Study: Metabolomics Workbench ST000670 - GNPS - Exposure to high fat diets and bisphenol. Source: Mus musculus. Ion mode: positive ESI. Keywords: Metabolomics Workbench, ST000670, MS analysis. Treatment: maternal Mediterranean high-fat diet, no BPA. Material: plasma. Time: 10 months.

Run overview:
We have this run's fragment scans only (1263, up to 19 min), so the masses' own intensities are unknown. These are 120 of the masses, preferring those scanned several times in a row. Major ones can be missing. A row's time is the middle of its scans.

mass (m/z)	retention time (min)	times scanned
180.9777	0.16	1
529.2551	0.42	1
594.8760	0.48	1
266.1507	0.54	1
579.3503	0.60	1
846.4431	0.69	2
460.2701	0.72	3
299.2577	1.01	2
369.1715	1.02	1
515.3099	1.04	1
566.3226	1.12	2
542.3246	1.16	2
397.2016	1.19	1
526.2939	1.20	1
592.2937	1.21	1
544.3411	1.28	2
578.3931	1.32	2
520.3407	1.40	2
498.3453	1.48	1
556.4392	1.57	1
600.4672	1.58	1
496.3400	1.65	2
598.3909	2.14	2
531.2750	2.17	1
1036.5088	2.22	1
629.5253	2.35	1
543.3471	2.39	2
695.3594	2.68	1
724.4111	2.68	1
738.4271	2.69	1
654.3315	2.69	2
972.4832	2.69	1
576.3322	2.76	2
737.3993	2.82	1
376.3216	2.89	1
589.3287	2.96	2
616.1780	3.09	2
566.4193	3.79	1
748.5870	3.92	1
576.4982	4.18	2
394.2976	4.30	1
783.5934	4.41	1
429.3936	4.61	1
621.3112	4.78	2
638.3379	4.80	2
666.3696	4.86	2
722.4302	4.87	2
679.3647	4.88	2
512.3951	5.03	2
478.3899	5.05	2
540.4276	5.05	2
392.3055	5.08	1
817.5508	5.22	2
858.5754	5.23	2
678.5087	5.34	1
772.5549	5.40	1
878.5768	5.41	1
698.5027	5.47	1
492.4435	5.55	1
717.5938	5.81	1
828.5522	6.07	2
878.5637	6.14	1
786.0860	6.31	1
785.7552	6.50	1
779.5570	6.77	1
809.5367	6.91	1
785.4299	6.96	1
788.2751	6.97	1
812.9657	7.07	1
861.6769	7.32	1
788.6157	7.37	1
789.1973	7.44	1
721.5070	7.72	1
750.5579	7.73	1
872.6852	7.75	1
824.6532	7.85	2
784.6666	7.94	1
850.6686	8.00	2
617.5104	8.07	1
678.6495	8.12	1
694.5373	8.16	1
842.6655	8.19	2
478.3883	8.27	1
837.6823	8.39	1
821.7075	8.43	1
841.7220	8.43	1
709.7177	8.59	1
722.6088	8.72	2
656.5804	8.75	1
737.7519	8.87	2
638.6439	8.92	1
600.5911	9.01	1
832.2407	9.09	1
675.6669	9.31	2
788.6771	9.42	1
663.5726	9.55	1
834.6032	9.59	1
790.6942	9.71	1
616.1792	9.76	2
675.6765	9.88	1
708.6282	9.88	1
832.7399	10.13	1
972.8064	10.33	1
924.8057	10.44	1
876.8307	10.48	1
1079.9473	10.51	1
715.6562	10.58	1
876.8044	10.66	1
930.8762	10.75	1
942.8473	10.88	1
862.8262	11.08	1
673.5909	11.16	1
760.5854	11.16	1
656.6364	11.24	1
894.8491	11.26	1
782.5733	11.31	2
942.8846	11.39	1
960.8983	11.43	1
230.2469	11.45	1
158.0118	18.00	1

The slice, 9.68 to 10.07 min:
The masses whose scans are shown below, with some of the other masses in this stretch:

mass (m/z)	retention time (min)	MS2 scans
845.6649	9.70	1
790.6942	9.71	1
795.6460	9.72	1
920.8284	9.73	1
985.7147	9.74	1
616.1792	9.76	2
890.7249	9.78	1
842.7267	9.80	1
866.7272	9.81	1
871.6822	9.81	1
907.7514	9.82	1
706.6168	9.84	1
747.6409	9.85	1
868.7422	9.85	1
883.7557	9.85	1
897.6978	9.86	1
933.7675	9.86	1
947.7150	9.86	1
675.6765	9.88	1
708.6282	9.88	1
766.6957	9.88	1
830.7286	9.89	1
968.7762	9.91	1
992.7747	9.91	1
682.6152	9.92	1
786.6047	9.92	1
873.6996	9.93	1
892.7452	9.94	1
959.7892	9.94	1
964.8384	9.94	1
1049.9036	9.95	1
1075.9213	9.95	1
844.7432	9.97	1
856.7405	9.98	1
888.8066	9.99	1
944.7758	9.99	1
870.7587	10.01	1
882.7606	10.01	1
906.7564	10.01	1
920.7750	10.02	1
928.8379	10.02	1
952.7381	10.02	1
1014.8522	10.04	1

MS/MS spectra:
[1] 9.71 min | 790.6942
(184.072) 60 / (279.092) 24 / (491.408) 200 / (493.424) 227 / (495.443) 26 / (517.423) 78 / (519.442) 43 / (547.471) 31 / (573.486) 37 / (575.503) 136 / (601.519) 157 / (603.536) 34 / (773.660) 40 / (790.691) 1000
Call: triacylglycerol; TG 46:3; C49H88O6; [M+NH4]+. Only the total of carbons and double bonds is known.
Fragment ions: 491.408 C31H55O4+; 493.424 C31H57O4+; 495.443 C31H59O4+; 517.423 C33H57O4+; 519.442 C33H59O4+; 547.471 C35H63O4+; 573.486 C37H65O4+; 575.503 C37H67O4+; 601.519 C39H69O4+; 603.536 C39H71O4+; 773.660 C49H89O6+ (NH3 lost); 790.691 C49H92NO6+ precursor

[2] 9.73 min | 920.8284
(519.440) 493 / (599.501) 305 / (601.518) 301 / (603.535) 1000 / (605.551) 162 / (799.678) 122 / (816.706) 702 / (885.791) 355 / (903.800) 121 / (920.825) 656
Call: Ion formula probably C57H110NO7+.
Fragment ions: 519.440 C33H59O4+; 603.535 C39H71O4+; 605.551 C39H73O4+; 885.791 C57H105O6+ (H2O + NH3 lost); 903.800 C57H107O7+ (NH3 lost); 920.825 C57H110NO7+ precursor

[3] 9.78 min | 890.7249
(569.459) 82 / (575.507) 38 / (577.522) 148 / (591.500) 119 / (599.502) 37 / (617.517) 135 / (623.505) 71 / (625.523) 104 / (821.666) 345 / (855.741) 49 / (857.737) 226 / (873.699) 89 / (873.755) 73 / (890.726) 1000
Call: Composition C55H97NNaO6+; not identified further. This ion alone may not settle the call.
Fragment ions: 625.523 C41H69O4+; 873.699 C55H94NaO6+ (NH3 lost); 890.726 C55H97NNaO6+ precursor

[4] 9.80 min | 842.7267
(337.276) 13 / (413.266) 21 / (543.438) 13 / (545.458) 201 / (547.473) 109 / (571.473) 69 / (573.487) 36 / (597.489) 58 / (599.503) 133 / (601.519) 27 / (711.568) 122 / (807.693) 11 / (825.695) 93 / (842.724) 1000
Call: Lipid: TG 50:5 (C53H92O6, [M+NH4]+). Sum composition; the individual chains are not resolved.
Fragment ions: 337.276 C21H37O3+; 413.266 C26H37O4+; 543.438 C35H59O4+; 545.458 C35H61O4+; 547.473 C35H63O4+; 571.473 C37H63O4+; 573.487 C37H65O4+; 597.489 C39H65O4+; 599.503 C39H67O4+; 601.519 C39H69O4+; 807.693 C53H91O5+ (H2O + NH3 lost); 825.695 C53H93O6+ (NH3 lost); 842.724 C53H96NO6+ precursor

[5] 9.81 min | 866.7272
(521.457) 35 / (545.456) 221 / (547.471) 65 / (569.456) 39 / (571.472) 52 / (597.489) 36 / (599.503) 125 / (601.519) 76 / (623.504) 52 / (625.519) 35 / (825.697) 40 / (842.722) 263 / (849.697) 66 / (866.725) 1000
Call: Composition C55H96NO6+; not identified further. Likely class: Glycerolipids.
Fragment ions: 521.457 C33H61O4+; 545.456 C35H61O4+; 547.471 C35H63O4+; 569.456 C37H61O4+; 571.472 C37H63O4+; 597.489 C39H65O4+; 599.503 C39H67O4+; 601.519 C39H69O4+; 623.504 C41H67O4+; 625.519 C41H69O4+; 825.697 C53H93O6+ (C2H3N lost); 849.697 C55H93O6+ (NH3 lost); 866.725 C55H96NO6+ precursor

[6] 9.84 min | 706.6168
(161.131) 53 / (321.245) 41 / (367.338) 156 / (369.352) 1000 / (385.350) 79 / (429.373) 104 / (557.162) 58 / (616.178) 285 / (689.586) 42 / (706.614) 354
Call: Lipid CE 20:4;O (C47H76O3, [M+NH4]+); chains and positions are not fixed.
Fragment ions: 161.131 C12H17+; 367.338 C27H43+; 369.352 C27H45+; 429.373 C29H49O2+; 689.586 C47H77O3+ (NH3 lost); 706.614 C47H80NO3+ precursor

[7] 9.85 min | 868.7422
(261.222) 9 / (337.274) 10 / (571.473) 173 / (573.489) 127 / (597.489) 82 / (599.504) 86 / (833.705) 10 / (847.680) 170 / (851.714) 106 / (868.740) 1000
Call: Lipid: TG 52:6 (C55H94O6, [M+NH4]+). Only the total of carbons and double bonds is known.
Fragment ions: 261.222 C18H29O+; 337.274 C21H37O3+; 571.473 C37H63O4+; 573.489 C37H65O4+; 597.489 C39H65O4+; 599.504 C39H67O4+; 833.705 C55H93O5+ (H2O + NH3 lost); 851.714 C55H95O6+ (NH3 lost); 868.740 C55H98NO6+ precursor

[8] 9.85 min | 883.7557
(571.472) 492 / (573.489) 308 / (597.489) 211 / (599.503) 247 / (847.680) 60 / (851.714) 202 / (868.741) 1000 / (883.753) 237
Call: Ion formula probably C55H99N2O6+. This ion alone may not settle the call.

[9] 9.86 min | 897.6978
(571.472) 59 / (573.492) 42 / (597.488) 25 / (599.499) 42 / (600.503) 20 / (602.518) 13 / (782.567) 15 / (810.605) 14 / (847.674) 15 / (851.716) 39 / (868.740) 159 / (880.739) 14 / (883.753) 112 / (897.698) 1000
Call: Ion formula probably C57H94NaO6+. This scan alone may not settle the call.

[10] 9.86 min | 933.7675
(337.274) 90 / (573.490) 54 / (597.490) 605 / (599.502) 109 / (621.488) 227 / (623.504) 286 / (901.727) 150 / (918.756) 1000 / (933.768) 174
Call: Ion formula probably C59H101N2O6+. This ion alone may not settle the call.
Fragment ions: 337.274 C21H37O3+; 573.490 C37H65O4+; 597.490 C39H65O4+; 933.768 C59H101N2O6+ precursor

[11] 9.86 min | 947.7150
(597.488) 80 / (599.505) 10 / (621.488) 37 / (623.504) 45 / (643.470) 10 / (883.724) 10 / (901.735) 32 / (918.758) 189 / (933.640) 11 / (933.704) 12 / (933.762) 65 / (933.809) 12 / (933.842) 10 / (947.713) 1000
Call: Ion formula probably C61H96NaO6+. This scan alone may not settle the call.

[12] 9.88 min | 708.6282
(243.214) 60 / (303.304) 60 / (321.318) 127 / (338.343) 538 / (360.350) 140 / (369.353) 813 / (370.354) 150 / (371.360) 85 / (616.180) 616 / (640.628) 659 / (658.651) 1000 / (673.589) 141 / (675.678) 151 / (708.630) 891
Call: Ion formula probably C47H82NO3+.

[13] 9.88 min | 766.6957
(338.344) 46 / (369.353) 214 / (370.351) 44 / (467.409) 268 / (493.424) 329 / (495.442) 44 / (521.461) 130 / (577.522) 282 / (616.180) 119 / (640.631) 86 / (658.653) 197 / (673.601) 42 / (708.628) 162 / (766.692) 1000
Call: Composition C47H92NO6+; not identified further. Likely class: Glycerolipids.
Fragment ions: 338.344 C22H44NO+; 369.353 C27H45+; 467.409 C29H55O4+; 493.424 C31H57O4+; 495.442 C31H59O4+; 521.461 C33H61O4+; 577.522 C37H69O4+; 658.653 C44H84NO2+; 766.692 C47H92NO6+ precursor

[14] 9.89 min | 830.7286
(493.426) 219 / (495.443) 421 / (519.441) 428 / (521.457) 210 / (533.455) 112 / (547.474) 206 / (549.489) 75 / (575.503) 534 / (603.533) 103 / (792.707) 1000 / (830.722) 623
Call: Composition C52H96NO6+; not identified further. Likely class: Glycerolipids.
Fragment ions: 493.426 C31H57O4+; 495.443 C31H59O4+; 519.441 C33H59O4+; 521.457 C33H61O4+; 533.455 C34H61O4+; 547.474 C35H63O4+; 549.489 C35H65O4+; 575.503 C37H67O4+; 603.533 C39H71O4+; 792.707 C49H94NO6+ (C3H2 lost); 830.722 C52H96NO6+ precursor

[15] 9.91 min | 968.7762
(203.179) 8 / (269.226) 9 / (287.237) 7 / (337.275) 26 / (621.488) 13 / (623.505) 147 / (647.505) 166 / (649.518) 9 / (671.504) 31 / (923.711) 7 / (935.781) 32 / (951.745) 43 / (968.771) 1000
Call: Level 3: TG 60:12 | C63H98O6 | [M+NH4]+.
Fragment ions: 203.179 C15H23+; 269.226 C20H29+; 287.237 C20H31O+; 337.275 C21H37O3+; 621.488 C41H65O4+; 623.505 C41H67O4+; 647.505 C43H67O4+; 649.518 C43H69O4+; 671.504 C45H67O4+; 923.711 C61H95O6+ (C2H7N lost); 951.745 C63H99O6+ (NH3 lost); 968.771 C63H102NO6+ precursor

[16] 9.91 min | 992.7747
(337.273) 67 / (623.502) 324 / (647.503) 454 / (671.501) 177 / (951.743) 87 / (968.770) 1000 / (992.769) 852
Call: Composition C65H102NO6+; not identified further.

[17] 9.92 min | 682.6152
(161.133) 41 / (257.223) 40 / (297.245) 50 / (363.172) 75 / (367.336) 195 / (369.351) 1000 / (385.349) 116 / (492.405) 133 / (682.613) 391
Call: Probably CE 18:2;O, C45H76O3, as [M+NH4]+.
Fragment ions: 161.133 C12H17+; 367.336 C27H43+; 369.351 C27H45+; 385.349 C27H45O+; 682.613 C45H80NO3+ precursor

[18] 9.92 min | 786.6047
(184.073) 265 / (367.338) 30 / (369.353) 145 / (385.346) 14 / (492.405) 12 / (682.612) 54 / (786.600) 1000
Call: PC 36:2, C44H84NO8P, [M+H]+; phosphatidylcholine by its class-specific fragments.
Fragment ions: 184.073 C5H15NO4P+; 367.338 C27H43+; 369.353 C27H45+; 385.346 C27H45O+; 492.405 C30H54NO4+; 786.600 C44H85NO8P+ precursor

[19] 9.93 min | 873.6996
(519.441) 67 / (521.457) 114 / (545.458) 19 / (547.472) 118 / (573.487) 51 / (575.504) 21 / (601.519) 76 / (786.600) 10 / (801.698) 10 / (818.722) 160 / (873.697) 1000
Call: Appears at about the same time as scan 7, and the two masses fit one molecule, C55H94O6, as [M+NH4]+ there and [M+Na]+ here. That would make the ion C55H94NaO6+.

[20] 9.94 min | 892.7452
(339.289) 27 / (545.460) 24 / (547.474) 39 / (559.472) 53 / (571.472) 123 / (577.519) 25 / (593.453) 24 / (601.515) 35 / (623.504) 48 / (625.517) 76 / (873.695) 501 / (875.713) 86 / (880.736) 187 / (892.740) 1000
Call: Composition C57H98NO6+; not identified further. Likely class: Glycerolipids.
Fragment ions: 339.289 C21H39O3+; 547.474 C35H63O4+; 559.472 C36H63O4+; 571.472 C37H63O4+; 577.519 C37H69O4+; 593.453 C39H61O4+; 601.515 C39H69O4+; 623.504 C41H67O4+; 625.517 C41H69O4+; 875.713 C57H95O6+ (NH3 lost); 892.740 C57H98NO6+ precursor

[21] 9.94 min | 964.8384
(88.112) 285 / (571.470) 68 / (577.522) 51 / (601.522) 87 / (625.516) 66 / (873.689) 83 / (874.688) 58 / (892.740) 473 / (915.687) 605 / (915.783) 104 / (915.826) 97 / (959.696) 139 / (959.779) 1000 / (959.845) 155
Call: Ion formula probably C62H110NO6+. This scan alone may not settle the call.

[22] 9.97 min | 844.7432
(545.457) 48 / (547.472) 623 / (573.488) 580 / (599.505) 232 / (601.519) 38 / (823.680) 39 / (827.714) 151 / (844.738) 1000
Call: [M+NH4]+ of TG 50:4, C53H94O6 (rule-based lipid annotation). Only the total of carbons and double bonds is known.
Fragment ions: 545.457 C35H61O4+; 547.472 C35H63O4+; 573.488 C37H65O4+; 599.505 C39H67O4+; 601.519 C39H69O4+; 827.714 C53H95O6+ (NH3 lost); 844.738 C53H98NO6+ precursor

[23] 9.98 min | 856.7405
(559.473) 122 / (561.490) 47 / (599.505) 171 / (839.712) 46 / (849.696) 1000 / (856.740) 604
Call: Composition C54H98NO6+; not identified further. Some main peaks are unassigned, so the spectrum may be mixed.

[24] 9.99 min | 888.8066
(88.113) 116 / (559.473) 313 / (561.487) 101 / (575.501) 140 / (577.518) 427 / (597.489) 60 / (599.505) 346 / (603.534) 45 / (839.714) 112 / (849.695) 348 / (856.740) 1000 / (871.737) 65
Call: Ion formula probably C56H106NO6+.

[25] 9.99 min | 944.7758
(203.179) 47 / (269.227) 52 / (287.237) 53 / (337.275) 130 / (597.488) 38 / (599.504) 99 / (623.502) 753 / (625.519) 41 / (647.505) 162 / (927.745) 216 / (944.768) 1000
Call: Level 3: TG 58:10 | C61H98O6 | [M+NH4]+. Only the total of carbons and double bonds is known.
Fragment ions: 203.179 C15H23+; 269.227 C20H29+; 287.237 C20H31O+; 337.275 C21H37O3+; 597.488 C39H65O4+; 599.504 C39H67O4+; 623.502 C41H67O4+; 625.519 C41H69O4+; 647.505 C43H67O4+; 927.745 C61H99O6+ (NH3 lost); 944.768 C61H102NO6+ precursor

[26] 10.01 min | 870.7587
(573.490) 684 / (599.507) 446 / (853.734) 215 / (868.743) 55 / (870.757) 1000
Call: triacylglycerol; TG 52:5; C55H96O6; [M+NH4]+. Sum composition; the individual chains are not resolved.
Fragment ions: 573.490 C37H65O4+; 599.507 C39H67O4+; 853.734 C55H97O6+ (NH3 lost); 870.757 C55H100NO6+ precursor

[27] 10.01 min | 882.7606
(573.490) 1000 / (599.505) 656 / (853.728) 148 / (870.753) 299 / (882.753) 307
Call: Ion formula probably C56H100NO6+.
Fragment ions: 573.490 C37H65O4+; 599.505 C39H67O4+; 853.728 C55H97O6+ (CH3N lost); 882.753 C56H100NO6+ precursor

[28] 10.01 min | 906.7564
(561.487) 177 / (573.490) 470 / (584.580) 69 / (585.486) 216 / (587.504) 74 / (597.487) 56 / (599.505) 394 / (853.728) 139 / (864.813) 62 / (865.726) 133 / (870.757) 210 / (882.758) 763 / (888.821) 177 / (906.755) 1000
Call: Ion formula probably C58H100NO6+. Likely class: Glycerolipids.
Fragment ions: 561.487 C36H65O4+; 573.490 C37H65O4+; 584.580 C40H74NO+; 585.486 C38H65O4+; 587.504 C38H67O4+; 597.487 C39H65O4+; 599.505 C39H67O4+; 853.728 C55H97O6+ (C3H3N lost); 865.726 C56H97O6+ (C2H3N lost); 906.755 C58H100NO6+ precursor

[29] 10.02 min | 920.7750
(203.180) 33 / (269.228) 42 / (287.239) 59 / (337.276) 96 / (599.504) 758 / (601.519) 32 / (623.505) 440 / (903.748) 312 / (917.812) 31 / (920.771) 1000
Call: Level 3: TG 56:8 | C59H98O6 | [M+NH4]+. Only the total of carbons and double bonds is known.
Fragment ions: 203.180 C15H23+; 269.228 C20H29+; 287.239 C20H31O+; 337.276 C21H37O3+; 599.504 C39H67O4+; 601.519 C39H69O4+; 623.505 C41H67O4+; 903.748 C59H99O6+ (NH3 lost); 920.771 C59H102NO6+ precursor

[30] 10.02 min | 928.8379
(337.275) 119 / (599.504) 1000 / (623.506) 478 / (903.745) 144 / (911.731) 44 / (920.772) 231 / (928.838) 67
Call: Ion formula probably C59H110NO6+.
Fragment ions: 337.275 C21H37O3+; 599.504 C39H67O4+; 928.838 C59H110NO6+ precursor

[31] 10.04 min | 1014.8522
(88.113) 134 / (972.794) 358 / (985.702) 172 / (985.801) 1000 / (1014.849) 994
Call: Ion formula probably C66H112NO6+. This scan alone may not settle the call.

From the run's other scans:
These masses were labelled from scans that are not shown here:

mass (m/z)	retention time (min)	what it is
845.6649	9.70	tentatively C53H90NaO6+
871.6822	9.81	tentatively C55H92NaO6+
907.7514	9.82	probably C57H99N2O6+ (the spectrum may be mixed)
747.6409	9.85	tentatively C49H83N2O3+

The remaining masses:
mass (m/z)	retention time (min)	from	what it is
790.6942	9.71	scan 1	TG 46:3, C49H88O6 [M+NH4]+
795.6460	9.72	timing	probably [M+Na]+ of the molecule that gives 790.6942 (TG 46:3)
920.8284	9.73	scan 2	tentatively C57H110NO7+
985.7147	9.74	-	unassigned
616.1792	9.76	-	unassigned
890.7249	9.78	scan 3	probably C55H97NNaO6+
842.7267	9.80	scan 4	TG 50:5, C53H92O6 [M+NH4]+
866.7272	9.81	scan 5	C55H96NO6+
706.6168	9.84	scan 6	CE 20:4;O, C47H76O3 [M+NH4]+
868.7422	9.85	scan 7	TG 52:6, C55H94O6 [M+NH4]+
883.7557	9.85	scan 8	tentatively C55H99N2O6+
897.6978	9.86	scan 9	tentatively C57H94NaO6+
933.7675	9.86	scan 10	tentatively C59H101N2O6+
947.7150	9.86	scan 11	tentatively C61H96NaO6+
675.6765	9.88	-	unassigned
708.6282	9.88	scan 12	tentatively C47H82NO3+
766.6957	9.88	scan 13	C47H92NO6+
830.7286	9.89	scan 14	C52H96NO6+
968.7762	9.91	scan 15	TG 60:12, C63H98O6 [M+NH4]+
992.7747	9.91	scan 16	probably C65H102NO6+
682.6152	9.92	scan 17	likely CE 18:2;O, C45H76O3 [M+NH4]+
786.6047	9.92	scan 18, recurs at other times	PC 36:2, C44H84NO8P [M+H]+ (perhaps background, or a peak's tail)
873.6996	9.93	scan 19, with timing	probably [M+Na]+ of the molecule that gives 868.7422 (TG 52:6)
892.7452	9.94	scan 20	C57H98NO6+
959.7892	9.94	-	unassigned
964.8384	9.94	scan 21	tentatively C62H110NO6+
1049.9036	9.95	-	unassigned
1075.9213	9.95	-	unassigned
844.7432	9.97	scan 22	TG 50:4, C53H94O6 [M+NH4]+
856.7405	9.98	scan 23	probably C54H98NO6+ (the spectrum may be mixed)
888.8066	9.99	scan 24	tentatively C56H106NO6+
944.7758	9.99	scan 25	TG 58:10, C61H98O6 [M+NH4]+
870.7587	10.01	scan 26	TG 52:5, C55H96O6 [M+NH4]+
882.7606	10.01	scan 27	tentatively C56H100NO6+
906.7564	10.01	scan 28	tentatively C58H100NO6+
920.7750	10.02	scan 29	TG 56:8, C59H98O6 [M+NH4]+
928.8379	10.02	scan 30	tentatively C59H110NO6+
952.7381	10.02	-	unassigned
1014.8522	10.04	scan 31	tentatively C66H112NO6+

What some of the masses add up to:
- At 9.71 min, 2 masses probably come from one molecule, TG 46:3 (C49H88O6): 790.6942 [M+NH4]+ and 795.6460 [M+Na]+.
- At 9.85 min, 2 masses probably come from one molecule, TG 52:6 (C55H94O6): 868.7422 [M+NH4]+ and 873.6996 [M+Na]+.